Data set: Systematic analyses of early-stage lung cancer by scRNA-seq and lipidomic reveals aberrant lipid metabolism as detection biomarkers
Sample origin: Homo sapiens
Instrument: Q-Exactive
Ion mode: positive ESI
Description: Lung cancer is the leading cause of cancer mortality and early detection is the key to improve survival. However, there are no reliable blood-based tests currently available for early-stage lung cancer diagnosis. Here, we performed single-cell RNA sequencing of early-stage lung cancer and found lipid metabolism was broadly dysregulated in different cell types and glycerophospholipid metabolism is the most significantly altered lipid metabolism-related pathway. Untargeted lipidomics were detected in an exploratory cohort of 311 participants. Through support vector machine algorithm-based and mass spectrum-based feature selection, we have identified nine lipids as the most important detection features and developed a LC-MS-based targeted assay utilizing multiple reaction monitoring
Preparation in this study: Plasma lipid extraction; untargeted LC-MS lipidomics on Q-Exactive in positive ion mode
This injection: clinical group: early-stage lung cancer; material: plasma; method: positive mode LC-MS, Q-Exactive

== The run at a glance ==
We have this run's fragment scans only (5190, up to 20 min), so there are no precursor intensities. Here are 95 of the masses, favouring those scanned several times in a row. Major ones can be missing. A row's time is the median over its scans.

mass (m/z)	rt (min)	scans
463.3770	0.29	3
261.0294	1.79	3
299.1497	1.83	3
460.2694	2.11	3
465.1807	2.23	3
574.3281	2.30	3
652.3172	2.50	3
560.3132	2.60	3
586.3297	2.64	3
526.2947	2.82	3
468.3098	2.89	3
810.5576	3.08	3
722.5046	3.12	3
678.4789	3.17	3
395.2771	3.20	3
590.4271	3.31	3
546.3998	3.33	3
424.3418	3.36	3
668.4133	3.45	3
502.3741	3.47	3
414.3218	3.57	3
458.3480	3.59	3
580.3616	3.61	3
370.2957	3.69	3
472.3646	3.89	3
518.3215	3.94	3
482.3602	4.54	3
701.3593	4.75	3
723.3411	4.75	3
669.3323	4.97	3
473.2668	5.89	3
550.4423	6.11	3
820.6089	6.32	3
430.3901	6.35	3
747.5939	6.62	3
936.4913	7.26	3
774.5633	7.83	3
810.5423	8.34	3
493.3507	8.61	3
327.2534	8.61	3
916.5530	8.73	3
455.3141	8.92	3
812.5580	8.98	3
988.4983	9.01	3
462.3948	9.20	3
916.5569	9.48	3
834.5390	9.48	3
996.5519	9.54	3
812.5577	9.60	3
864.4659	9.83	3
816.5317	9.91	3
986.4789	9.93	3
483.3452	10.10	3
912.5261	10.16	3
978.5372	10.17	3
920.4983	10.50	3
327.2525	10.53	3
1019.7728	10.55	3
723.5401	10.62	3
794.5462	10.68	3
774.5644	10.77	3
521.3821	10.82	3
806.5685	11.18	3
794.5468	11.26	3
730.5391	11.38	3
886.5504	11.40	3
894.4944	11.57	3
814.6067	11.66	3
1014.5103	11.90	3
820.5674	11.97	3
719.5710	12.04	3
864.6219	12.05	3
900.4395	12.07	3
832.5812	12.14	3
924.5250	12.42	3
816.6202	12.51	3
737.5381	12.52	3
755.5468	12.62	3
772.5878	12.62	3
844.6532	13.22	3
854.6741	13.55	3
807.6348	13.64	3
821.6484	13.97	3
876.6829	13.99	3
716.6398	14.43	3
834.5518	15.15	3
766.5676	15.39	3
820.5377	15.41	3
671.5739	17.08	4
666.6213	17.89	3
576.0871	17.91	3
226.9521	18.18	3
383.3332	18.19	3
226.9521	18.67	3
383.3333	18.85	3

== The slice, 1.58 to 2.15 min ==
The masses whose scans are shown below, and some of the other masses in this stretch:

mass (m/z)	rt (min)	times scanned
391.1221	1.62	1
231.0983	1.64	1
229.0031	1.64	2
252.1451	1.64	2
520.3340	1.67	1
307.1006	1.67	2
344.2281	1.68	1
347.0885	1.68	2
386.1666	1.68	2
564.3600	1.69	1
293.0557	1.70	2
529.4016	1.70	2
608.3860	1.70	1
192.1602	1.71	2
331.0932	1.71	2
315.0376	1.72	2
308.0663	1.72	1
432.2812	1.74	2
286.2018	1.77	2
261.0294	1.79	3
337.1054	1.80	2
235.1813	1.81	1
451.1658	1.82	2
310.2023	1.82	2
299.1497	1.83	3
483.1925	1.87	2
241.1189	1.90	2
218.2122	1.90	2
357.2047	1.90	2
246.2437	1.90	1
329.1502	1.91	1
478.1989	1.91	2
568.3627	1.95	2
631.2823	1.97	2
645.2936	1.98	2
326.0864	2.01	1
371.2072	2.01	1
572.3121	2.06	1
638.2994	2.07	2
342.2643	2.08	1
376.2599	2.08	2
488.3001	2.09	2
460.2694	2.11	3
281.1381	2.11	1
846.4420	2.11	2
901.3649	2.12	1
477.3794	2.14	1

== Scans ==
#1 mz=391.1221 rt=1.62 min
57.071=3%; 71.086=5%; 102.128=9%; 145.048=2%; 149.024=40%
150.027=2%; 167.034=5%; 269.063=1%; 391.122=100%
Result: Ion C14H24NaO11+, likely [M+Na]+ of C14H24O11; structure open. This ion alone may not settle the call.
Peak formulas, by exact mass: 57.071 = C4H9+ | 71.086 = C5H11+ | 145.048 = C4H10NaO4+ | 149.024 = C8H5O3+ | 167.034 = C8H7O4+ | 391.122 = precursor

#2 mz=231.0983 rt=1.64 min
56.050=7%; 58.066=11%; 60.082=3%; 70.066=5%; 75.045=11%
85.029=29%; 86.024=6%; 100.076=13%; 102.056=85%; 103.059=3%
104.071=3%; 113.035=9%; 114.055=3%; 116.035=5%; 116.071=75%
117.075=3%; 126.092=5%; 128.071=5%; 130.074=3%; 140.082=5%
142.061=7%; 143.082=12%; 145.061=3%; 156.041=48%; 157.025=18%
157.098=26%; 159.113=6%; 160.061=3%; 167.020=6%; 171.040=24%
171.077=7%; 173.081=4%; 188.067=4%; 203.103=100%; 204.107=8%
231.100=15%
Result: Ion C9H15N2O5+, likely [M+H]+ of C9H14N2O5; structure open. Likely class: Carboxylic acids and derivatives.
Peak formulas, by exact mass: 56.050 = C3H6N+ | 58.066 = C3H8N+ | 70.066 = C4H8N+ | 75.045 = C3H7O2+ | 85.029 = C4H5O2+ | 86.024 = C3H4NO2+ | 100.076 = C5H10NO+ | 102.056 = C4H8NO2+ | 113.035 = C4H5N2O2+ | 116.035 = C4H6NO3+ | 116.071 = C5H10NO2+ | 126.092 = C7H12NO+ | 128.071 = C6H10NO2+ | 143.082 = C6H11N2O2+ | 157.025 = C5H5N2O4+ | 157.098 = C7H13N2O2+ | 159.113 = C7H15N2O2+ | 171.040 = C6H7N2O4+ | 171.077 = C7H11N2O3+ | 173.081 = C8H13O4+ | 203.103 = C8H15N2O4+ | 231.100 = precursor

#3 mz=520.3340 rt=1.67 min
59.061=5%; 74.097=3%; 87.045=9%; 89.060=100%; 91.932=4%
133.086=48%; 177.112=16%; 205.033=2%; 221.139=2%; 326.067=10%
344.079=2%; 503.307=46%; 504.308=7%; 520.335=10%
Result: Formula C22H46O12, ion [M+NH4]+. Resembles undecaethylene glycol (OCCOCCOCCOCCOCCOCCOCCOCCOCCOCCOCCO) but not peak for peak; possibly an isomer.
Peak formulas, by exact mass: 87.045 = C4H7O2+ | 89.060 = C4H9O2+ | 133.086 = C6H13O3+ | 177.112 = C8H17O4+ | 221.139 = C10H21O5+ | 503.307 = C22H47O12+ | 520.335 = precursor

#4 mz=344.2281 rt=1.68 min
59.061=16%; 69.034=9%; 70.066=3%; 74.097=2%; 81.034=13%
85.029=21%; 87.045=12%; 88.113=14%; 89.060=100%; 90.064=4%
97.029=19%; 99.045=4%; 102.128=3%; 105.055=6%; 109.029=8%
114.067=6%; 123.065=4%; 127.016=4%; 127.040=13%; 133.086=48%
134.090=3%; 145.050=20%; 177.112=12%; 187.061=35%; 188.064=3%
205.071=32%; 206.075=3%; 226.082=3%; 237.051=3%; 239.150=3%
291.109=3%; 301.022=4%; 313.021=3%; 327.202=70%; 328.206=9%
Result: Best structure, with high confidence: heptaethylene glycol, OCCOCCOCCOCCOCCOCCOCCO (C14H30O8, [M+NH4]+).
Possible structures for C14H30O8 [M+NH4]+ (probability): heptaethylene glycol, OCCOCCOCCOCCOCCOCCOCCO 1.00 | other 0.00
Peak formulas, by exact mass: 69.034 = C4H5O+ | 81.034 = C5H5O+ | 85.029 = C4H5O2+ | 87.045 = C4H7O2+ | 89.060 = C4H9O2+ (piece *CCOCCO) | 97.029 = C5H5O2+ | 105.055 = C4H9O3+ (piece *OCCOCCO) | 109.029 = C6H5O2+ | 127.040 = C6H7O3+ | 133.086 = C6H13O3+ (piece *CCOCCOCCO) | 145.050 = C6H9O4+ | 177.112 = C8H17O4+ (piece *CCOCCOCCOCCO) | 187.061 = C8H11O5+ | 327.202 = C14H31O8+

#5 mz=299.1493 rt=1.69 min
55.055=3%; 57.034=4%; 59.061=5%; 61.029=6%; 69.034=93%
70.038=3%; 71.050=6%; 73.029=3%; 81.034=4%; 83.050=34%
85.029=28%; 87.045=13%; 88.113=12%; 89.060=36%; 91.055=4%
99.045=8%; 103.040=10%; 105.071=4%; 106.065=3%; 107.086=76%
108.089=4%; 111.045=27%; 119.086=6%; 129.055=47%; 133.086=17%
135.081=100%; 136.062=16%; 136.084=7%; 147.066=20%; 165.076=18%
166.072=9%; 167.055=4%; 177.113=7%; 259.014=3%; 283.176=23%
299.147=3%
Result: Ion C15H23O6+, likely [M+H]+ of C15H22O6; structure open.
Possible structures for C15H22O6 [M+H]+ (probability): Cc1ccc(C2OCC(O)C(C(O)C(O)CO)O2)cc1C 0.14 | Cc1ccc(C2OC(CO)C(O)C(C(O)CO)O2)cc1C 0.11 | Cc1ccc(C2OCC(O)C(C(O)C(O)CO)O2)c(C)c1 0.05 | other 0.70
Peak formulas, by exact mass: 57.034 = C3H5O+ | 61.029 = C2H5O2+ | 69.034 = C4H5O+ | 71.050 = C4H7O+ | 83.050 = C5H7O+ | 85.029 = C4H5O2+ | 87.045 = C4H7O2+ | 89.060 = C4H9O2+ | 91.055 = C7H7+ | 99.045 = C5H7O2+ | 103.040 = C4H7O3+ | 107.086 = C8H11+ | 111.045 = C6H7O2+ | 119.086 = C9H11+ | 129.055 = C6H9O3+ | 133.086 = C6H13O3+ | 135.081 = C9H11O+ | 147.066 = C6H11O4+ | 165.076 = C6H13O5+ | 177.113 = C8H17O4+ | 299.147 = precursor

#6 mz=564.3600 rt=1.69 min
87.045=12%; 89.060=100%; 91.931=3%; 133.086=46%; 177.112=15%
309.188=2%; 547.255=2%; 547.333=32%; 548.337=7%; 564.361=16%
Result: C24H50O13, [M+NH4]+: dodecaethylene glycol or an isomer (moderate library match). OCCOCCOCCOCCOCCOCCOCCOCCOCCOCCOCCOCCO.
Peak formulas, by exact mass: 87.045 = C4H7O2+ | 89.060 = C4H9O2+ | 133.086 = C6H13O3+ | 177.112 = C8H17O4+ | 309.188 = C21H25O2+ | 547.333 = C24H51O13+ | 564.361 = precursor

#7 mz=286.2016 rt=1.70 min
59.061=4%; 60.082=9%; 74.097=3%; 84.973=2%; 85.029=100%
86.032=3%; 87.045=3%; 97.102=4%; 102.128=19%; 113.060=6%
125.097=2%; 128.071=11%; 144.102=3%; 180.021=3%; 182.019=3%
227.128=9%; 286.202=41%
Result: [M+H]+ of CAR 8:1, C15H27NO4 (rule-based lipid annotation).
Peak formulas, by exact mass: 60.082 = C3H10N+ | 85.029 = C4H5O2+ | 97.102 = C7H13+ | 102.128 = C6H16N+ | 113.060 = C6H9O2+ | 128.071 = C6H10NO2+ | 227.128 = C12H19O4+ | 286.202 = precursor

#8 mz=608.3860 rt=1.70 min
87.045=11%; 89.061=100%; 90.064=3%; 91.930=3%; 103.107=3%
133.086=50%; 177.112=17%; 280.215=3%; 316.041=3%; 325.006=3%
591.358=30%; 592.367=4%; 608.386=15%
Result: Level 3: C26H54O14 | [M+NH4]+ | HO-PEG13-OH or isomer | OCCOCCOCCOCCOCCOCCOCCOCCOCCOCCOCCOCCOCCO.
Peak formulas, by exact mass: 87.045 = C4H7O2+ | 89.061 = C4H9O2+ | 133.086 = C6H13O3+ | 177.112 = C8H17O4+ | 608.386 = precursor

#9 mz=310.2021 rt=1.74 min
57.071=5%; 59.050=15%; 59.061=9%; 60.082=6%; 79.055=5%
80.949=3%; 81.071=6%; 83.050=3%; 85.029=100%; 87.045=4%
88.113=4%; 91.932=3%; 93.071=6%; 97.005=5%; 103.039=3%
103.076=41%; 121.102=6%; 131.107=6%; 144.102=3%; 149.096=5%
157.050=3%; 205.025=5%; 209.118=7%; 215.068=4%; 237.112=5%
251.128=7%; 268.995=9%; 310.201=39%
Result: acylcarnitine; CAR 10:3; C17H27NO4; [M+H]+.
Peak formulas, by exact mass: 57.071 = C4H9+ | 59.050 = C3H7O+ | 60.082 = C3H10N+ | 79.055 = C6H7+ | 81.071 = C6H9+ | 85.029 = C4H5O2+ | 88.113 = C5H14N+ | 93.071 = C7H9+ | 103.076 = C5H11O2+ | 121.102 = C9H13+ | 131.107 = C7H15O2+ | 149.096 = C10H13O+ | 209.118 = C12H17O3+ | 237.112 = C13H17O4+ | 251.128 = C14H19O4+ | 310.201 = precursor

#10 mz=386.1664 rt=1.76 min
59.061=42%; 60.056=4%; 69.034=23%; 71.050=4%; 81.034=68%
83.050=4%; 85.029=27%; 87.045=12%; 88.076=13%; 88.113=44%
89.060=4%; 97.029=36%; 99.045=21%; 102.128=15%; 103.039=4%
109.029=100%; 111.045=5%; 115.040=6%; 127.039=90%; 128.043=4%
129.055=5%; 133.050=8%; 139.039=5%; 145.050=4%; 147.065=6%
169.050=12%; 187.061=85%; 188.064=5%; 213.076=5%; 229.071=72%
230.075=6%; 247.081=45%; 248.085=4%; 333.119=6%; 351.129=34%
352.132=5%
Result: Comes out with scan 1, and the two masses fit one molecule, C14H24O11, as [M+Na]+ there and [M+NH4]+ here. The ion is then C14H28NO11+.
Peak formulas, by exact mass: 69.034 = C4H5O+ | 81.034 = C5H5O+ | 85.029 = C4H5O2+ | 87.045 = C4H7O2+ | 89.060 = C4H9O2+ | 97.029 = C5H5O2+ | 99.045 = C5H7O2+ | 103.039 = C4H7O3+ | 109.029 = C6H5O2+ | 111.045 = C6H7O2+ | 115.040 = C5H7O3+ | 127.039 = C6H7O3+ | 129.055 = C6H9O3+ | 133.050 = C5H9O4+ | 139.039 = C7H7O3+ | 147.065 = C6H11O4+ | 169.050 = C8H9O4+ | 187.061 = C8H11O5+ | 333.119 = C14H21O9+ | 351.129 = C14H23O10+

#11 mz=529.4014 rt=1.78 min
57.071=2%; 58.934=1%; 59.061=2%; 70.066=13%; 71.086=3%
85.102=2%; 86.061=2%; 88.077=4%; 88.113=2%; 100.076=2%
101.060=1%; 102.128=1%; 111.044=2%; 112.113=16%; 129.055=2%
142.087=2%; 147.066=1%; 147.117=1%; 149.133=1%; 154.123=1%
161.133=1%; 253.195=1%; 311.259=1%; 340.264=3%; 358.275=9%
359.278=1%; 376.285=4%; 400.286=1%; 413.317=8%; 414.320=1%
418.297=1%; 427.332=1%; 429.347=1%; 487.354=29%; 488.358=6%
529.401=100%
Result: Level 3: C32H53N2O4 | [M]+ | Rocuronium or isomer | CC12CCC3C(CCC4CC(O)C(N5CCOCC5)CC43C)C1CC([N+]1(CC=C)CCCC1)C2OC(C)=O.
Peak formulas, by exact mass: 70.066 = C4H8N+ | 86.061 = C4H8NO+ | 88.077 = C4H10NO+ | 100.076 = C5H10NO+ | 112.113 = C7H14N+ | 142.087 = C7H12NO2+ | 147.117 = C11H15+ | 149.133 = C11H17+ | 154.123 = C9H16NO+ | 161.133 = C12H17+ | 253.195 = C19H25+ | 340.264 = C23H34NO+ | 358.275 = C23H36NO2+ | 376.285 = C23H38NO3+ | 400.286 = C25H38NO3+ | 413.317 = C26H41N2O2+ | 487.354 = C29H47N2O4+ | 529.401 = precursor

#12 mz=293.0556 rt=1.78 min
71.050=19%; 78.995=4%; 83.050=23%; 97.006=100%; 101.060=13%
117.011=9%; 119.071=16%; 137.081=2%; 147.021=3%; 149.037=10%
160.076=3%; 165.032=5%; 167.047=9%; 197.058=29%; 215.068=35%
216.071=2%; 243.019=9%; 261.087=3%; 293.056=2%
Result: Ion C7H19O8P2+, likely [M+H]+ of C7H18O8P2; structure open.
Possible structures for C7H18O8P2 [M+H]+ (probability): CP(=O)(O)OCC(CO)(CO)COP(C)(=O)O 0.46 | other 0.54
Peak formulas, by exact mass: 71.050 = C4H7O+ | 83.050 = C5H7O+ | 97.006 = CH6O3P+ | 101.060 = C5H9O2+ | 119.071 = C5H11O3+ | 149.037 = C5H10O3P+ | 165.032 = C5H10O4P+ | 167.047 = C5H12O4P+ | 197.058 = C6H14O5P+ | 243.019 = C6H13O6P2+ | 293.056 = precursor

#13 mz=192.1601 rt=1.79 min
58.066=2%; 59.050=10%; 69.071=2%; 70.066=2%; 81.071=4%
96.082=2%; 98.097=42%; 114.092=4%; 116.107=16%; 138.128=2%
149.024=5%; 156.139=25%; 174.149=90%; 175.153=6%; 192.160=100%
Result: Putatively Triisopropanolamine (C9H21NO3, [M+H]+): CC(O)CN(CC(C)O)CC(C)O.
Peak formulas, by exact mass: 59.050 = C3H7O+ | 81.071 = C6H9+ | 96.082 = C6H10N+ | 98.097 = C6H12N+ | 114.092 = C6H12NO+ | 116.107 = C6H14NO+ | 138.128 = C9H16N+ | 156.139 = C9H18NO+ | 174.149 = C9H20NO2+ | 192.160 = precursor

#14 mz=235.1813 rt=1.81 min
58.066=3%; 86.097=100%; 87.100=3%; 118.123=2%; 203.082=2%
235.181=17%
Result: Ion C14H23N2O+, likely [M+H]+ of C14H22N2O; structure open.
Peak formulas, by exact mass: 86.097 = C5H12N+ | 235.181 = precursor

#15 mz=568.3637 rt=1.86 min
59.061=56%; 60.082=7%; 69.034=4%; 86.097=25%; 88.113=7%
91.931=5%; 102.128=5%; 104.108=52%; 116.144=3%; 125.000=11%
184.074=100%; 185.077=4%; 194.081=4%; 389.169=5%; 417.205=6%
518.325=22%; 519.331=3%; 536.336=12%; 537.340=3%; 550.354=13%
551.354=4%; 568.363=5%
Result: Ion C27H55NO9P+, likely [M+H]+ of C27H54NO9P; structure open. Likely class: Glycerophospholipids.
Possible structures for C27H54NO9P [M+H]+ (probability): COC(=O)CCCCCCCCCCCCCCCCC(=O)OCC(O)COP(=O)([O-])OCC[N+](C)(C)C (in silico) 0.14 | other 0.86
Peak formulas, by exact mass: 60.082 = C3H10N+ | 86.097 = C5H12N+ | 88.113 = C5H14N+ | 102.128 = C6H16N+ | 104.108 = C5H14NO+ | 125.000 = C2H6O4P+ | 184.074 = C5H15NO4P+ | 518.325 = C26H49NO7P+ | 536.336 = C26H51NO8P+ | 550.354 = C27H53NO8P+ | 568.363 = precursor

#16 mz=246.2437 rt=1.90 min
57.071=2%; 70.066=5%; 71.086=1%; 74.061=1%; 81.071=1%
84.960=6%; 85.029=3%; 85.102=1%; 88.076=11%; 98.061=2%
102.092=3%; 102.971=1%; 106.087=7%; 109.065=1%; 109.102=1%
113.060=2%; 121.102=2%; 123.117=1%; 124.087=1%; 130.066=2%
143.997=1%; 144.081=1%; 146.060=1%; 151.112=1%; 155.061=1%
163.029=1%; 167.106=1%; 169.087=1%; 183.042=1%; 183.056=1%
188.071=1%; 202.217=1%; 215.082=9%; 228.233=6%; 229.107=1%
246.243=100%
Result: Composition C14H32NO2+; not identified further.
Peak formulas, by exact mass: 57.071 = C4H9+ | 71.086 = C5H11+ | 81.071 = C6H9+ | 85.102 = C6H13+ | 109.102 = C8H13+ | 121.102 = C9H13+ | 123.117 = C9H15+ | 202.217 = C12H28NO+ | 228.233 = C14H30NO+ | 246.243 = precursor

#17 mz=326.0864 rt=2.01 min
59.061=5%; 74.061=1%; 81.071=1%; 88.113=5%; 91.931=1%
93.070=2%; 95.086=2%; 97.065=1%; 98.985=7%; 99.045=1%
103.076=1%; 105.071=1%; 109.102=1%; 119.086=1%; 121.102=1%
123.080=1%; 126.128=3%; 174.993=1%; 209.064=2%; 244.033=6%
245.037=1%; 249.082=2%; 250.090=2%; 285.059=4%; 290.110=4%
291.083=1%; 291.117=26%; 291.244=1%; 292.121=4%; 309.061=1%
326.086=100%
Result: [M+H]+ of C18H13ClFN3. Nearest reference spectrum Midazolam, Cc1ncc2n1-c1ccc(Cl)cc1C(c1ccccc1F)=NC2; the fit is partial, so an isomer is as likely.
Peak formulas, by exact mass: 244.033 = C14H8ClFN+ | 249.082 = C16H10FN2+ | 285.059 = C16H11ClFN2+ | 290.110 = C18H13FN3+ | 291.117 = C18H14FN3+• | 309.061 = C18H11ClFN2+ | 326.086 = precursor

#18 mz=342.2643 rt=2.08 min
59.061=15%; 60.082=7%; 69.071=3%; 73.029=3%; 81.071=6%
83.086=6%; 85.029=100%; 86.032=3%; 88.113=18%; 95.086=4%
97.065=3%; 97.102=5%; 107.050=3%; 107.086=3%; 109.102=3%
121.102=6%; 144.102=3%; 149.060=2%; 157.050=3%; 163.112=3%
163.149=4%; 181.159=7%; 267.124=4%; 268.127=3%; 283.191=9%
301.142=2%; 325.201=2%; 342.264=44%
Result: CAR 12:1, C19H35NO4, [M+H]+; acylcarnitine by its class-specific fragments.
Peak formulas, by exact mass: 60.082 = C3H10N+ | 81.071 = C6H9+ | 83.086 = C6H11+ | 85.029 = C4H5O2+ | 88.113 = C5H14N+ | 97.102 = C7H13+ | 121.102 = C9H13+ | 163.149 = C12H19+ | 181.159 = C12H21O+ | 283.191 = C16H27O4+ | 342.264 = precursor

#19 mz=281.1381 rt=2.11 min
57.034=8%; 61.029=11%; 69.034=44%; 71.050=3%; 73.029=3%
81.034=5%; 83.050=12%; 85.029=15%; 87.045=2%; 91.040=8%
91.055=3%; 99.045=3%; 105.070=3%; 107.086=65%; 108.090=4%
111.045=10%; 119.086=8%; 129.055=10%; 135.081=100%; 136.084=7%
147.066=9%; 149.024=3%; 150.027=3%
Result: Composition C15H21O5+; not identified further.
Possible structures for C15H22O6 [M+H-H2O]+ (probability): Cc1ccc(C2OC(CO)C(O)C(C(O)CO)O2)cc1C 0.27 | Cc1ccc(C2OCC(O)C(C(O)C(O)CO)O2)cc1C 0.09 | Cc1ccc(C2OCC(O)C(C(O)C(O)CO)O2)c(C)c1 0.07 | other 0.57
Peak formulas, by exact mass: 57.034 = C3H5O+ | 61.029 = C2H5O2+ | 69.034 = C4H5O+ | 81.034 = C5H5O+ | 83.050 = C5H7O+ | 85.029 = C4H5O2+ | 91.040 = C3H7O3+ | 107.086 = C8H11+ | 111.045 = C6H7O2+ | 119.086 = C9H11+ | 129.055 = C6H9O3+ | 135.081 = C9H11O+ | 147.066 = C6H11O4+

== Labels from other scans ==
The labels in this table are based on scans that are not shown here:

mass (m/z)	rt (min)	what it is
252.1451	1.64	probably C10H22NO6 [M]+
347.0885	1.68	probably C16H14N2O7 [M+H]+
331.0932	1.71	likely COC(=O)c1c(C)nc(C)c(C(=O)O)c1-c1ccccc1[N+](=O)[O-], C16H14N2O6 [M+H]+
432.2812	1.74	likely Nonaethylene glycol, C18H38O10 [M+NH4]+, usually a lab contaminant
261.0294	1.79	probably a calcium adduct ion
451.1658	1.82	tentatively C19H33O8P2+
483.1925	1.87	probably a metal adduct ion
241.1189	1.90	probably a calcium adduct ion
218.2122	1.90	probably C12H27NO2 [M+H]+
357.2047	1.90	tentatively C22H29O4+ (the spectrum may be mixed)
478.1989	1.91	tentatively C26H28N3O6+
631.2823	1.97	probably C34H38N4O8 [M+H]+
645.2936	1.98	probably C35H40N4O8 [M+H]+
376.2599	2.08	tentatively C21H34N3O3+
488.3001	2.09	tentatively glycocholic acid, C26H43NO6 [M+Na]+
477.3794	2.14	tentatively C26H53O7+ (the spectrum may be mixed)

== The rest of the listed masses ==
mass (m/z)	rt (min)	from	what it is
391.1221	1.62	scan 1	probably C14H24O11 [M+Na]+
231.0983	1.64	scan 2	probably C9H14N2O5 [M+H]+
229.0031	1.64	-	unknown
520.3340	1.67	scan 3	tentatively undecaethylene glycol or an isomer, C22H46O12 [M+NH4]+, usually a lab contaminant
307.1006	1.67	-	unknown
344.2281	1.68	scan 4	heptaethylene glycol, C14H30O8 [M+NH4]+, usually a lab contaminant
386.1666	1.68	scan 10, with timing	probably [M+NH4]+ of the molecule that gives 391.1221 (C14H24O11)
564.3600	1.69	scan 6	tentatively dodecaethylene glycol or an isomer, C24H50O13 [M+NH4]+, usually a lab contaminant
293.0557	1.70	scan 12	probably C7H18O8P2 [M+H]+
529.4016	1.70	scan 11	tentatively Rocuronium or an isomer, C32H53N2O4 [M]+
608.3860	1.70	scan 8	tentatively HO-PEG13-OH or an isomer, C26H54O14 [M+NH4]+, usually a lab contaminant
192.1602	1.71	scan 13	putatively Triisopropanolamine, C9H21NO3 [M+H]+, usually a lab contaminant
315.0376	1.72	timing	probably [M+Na]+ of the molecule that gives 293.0557 (C7H18O8P2)
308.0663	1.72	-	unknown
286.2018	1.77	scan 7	CAR 8:1, C15H27NO4 [M+H]+
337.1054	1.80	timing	probably [M+K]+ of the molecule that gives 299.1497 (C15H22O6)
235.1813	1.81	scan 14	probably C14H22N2O [M+H]+
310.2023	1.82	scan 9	CAR 10:3, C17H27NO4 [M+H]+
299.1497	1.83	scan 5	probably C15H22O6 [M+H]+
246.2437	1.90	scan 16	C14H32NO2+
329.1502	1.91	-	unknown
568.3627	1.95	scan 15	probably C27H54NO9P [M+H]+
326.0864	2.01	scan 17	tentatively Midazolam or an isomer, C18H13ClFN3 [M+H]+
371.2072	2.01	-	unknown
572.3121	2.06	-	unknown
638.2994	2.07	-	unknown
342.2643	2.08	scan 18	CAR 12:1, C19H35NO4 [M+H]+
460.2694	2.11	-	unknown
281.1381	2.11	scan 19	C15H21O5+
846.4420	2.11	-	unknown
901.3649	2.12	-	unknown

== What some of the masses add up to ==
- At 1.62 min, 2 masses probably come from one molecule, C14H24O11: 391.1221 [M+Na]+ and 386.1666 [M+NH4]+.
- At 1.70 min, 2 masses probably come from one molecule, C7H18O8P2: 293.0557 [M+H]+ and 315.0376 [M+Na]+.
- At 1.83 min, 2 masses probably come from one molecule, C15H22O6: 299.1497 [M+H]+ and 337.1054 [M+K]+.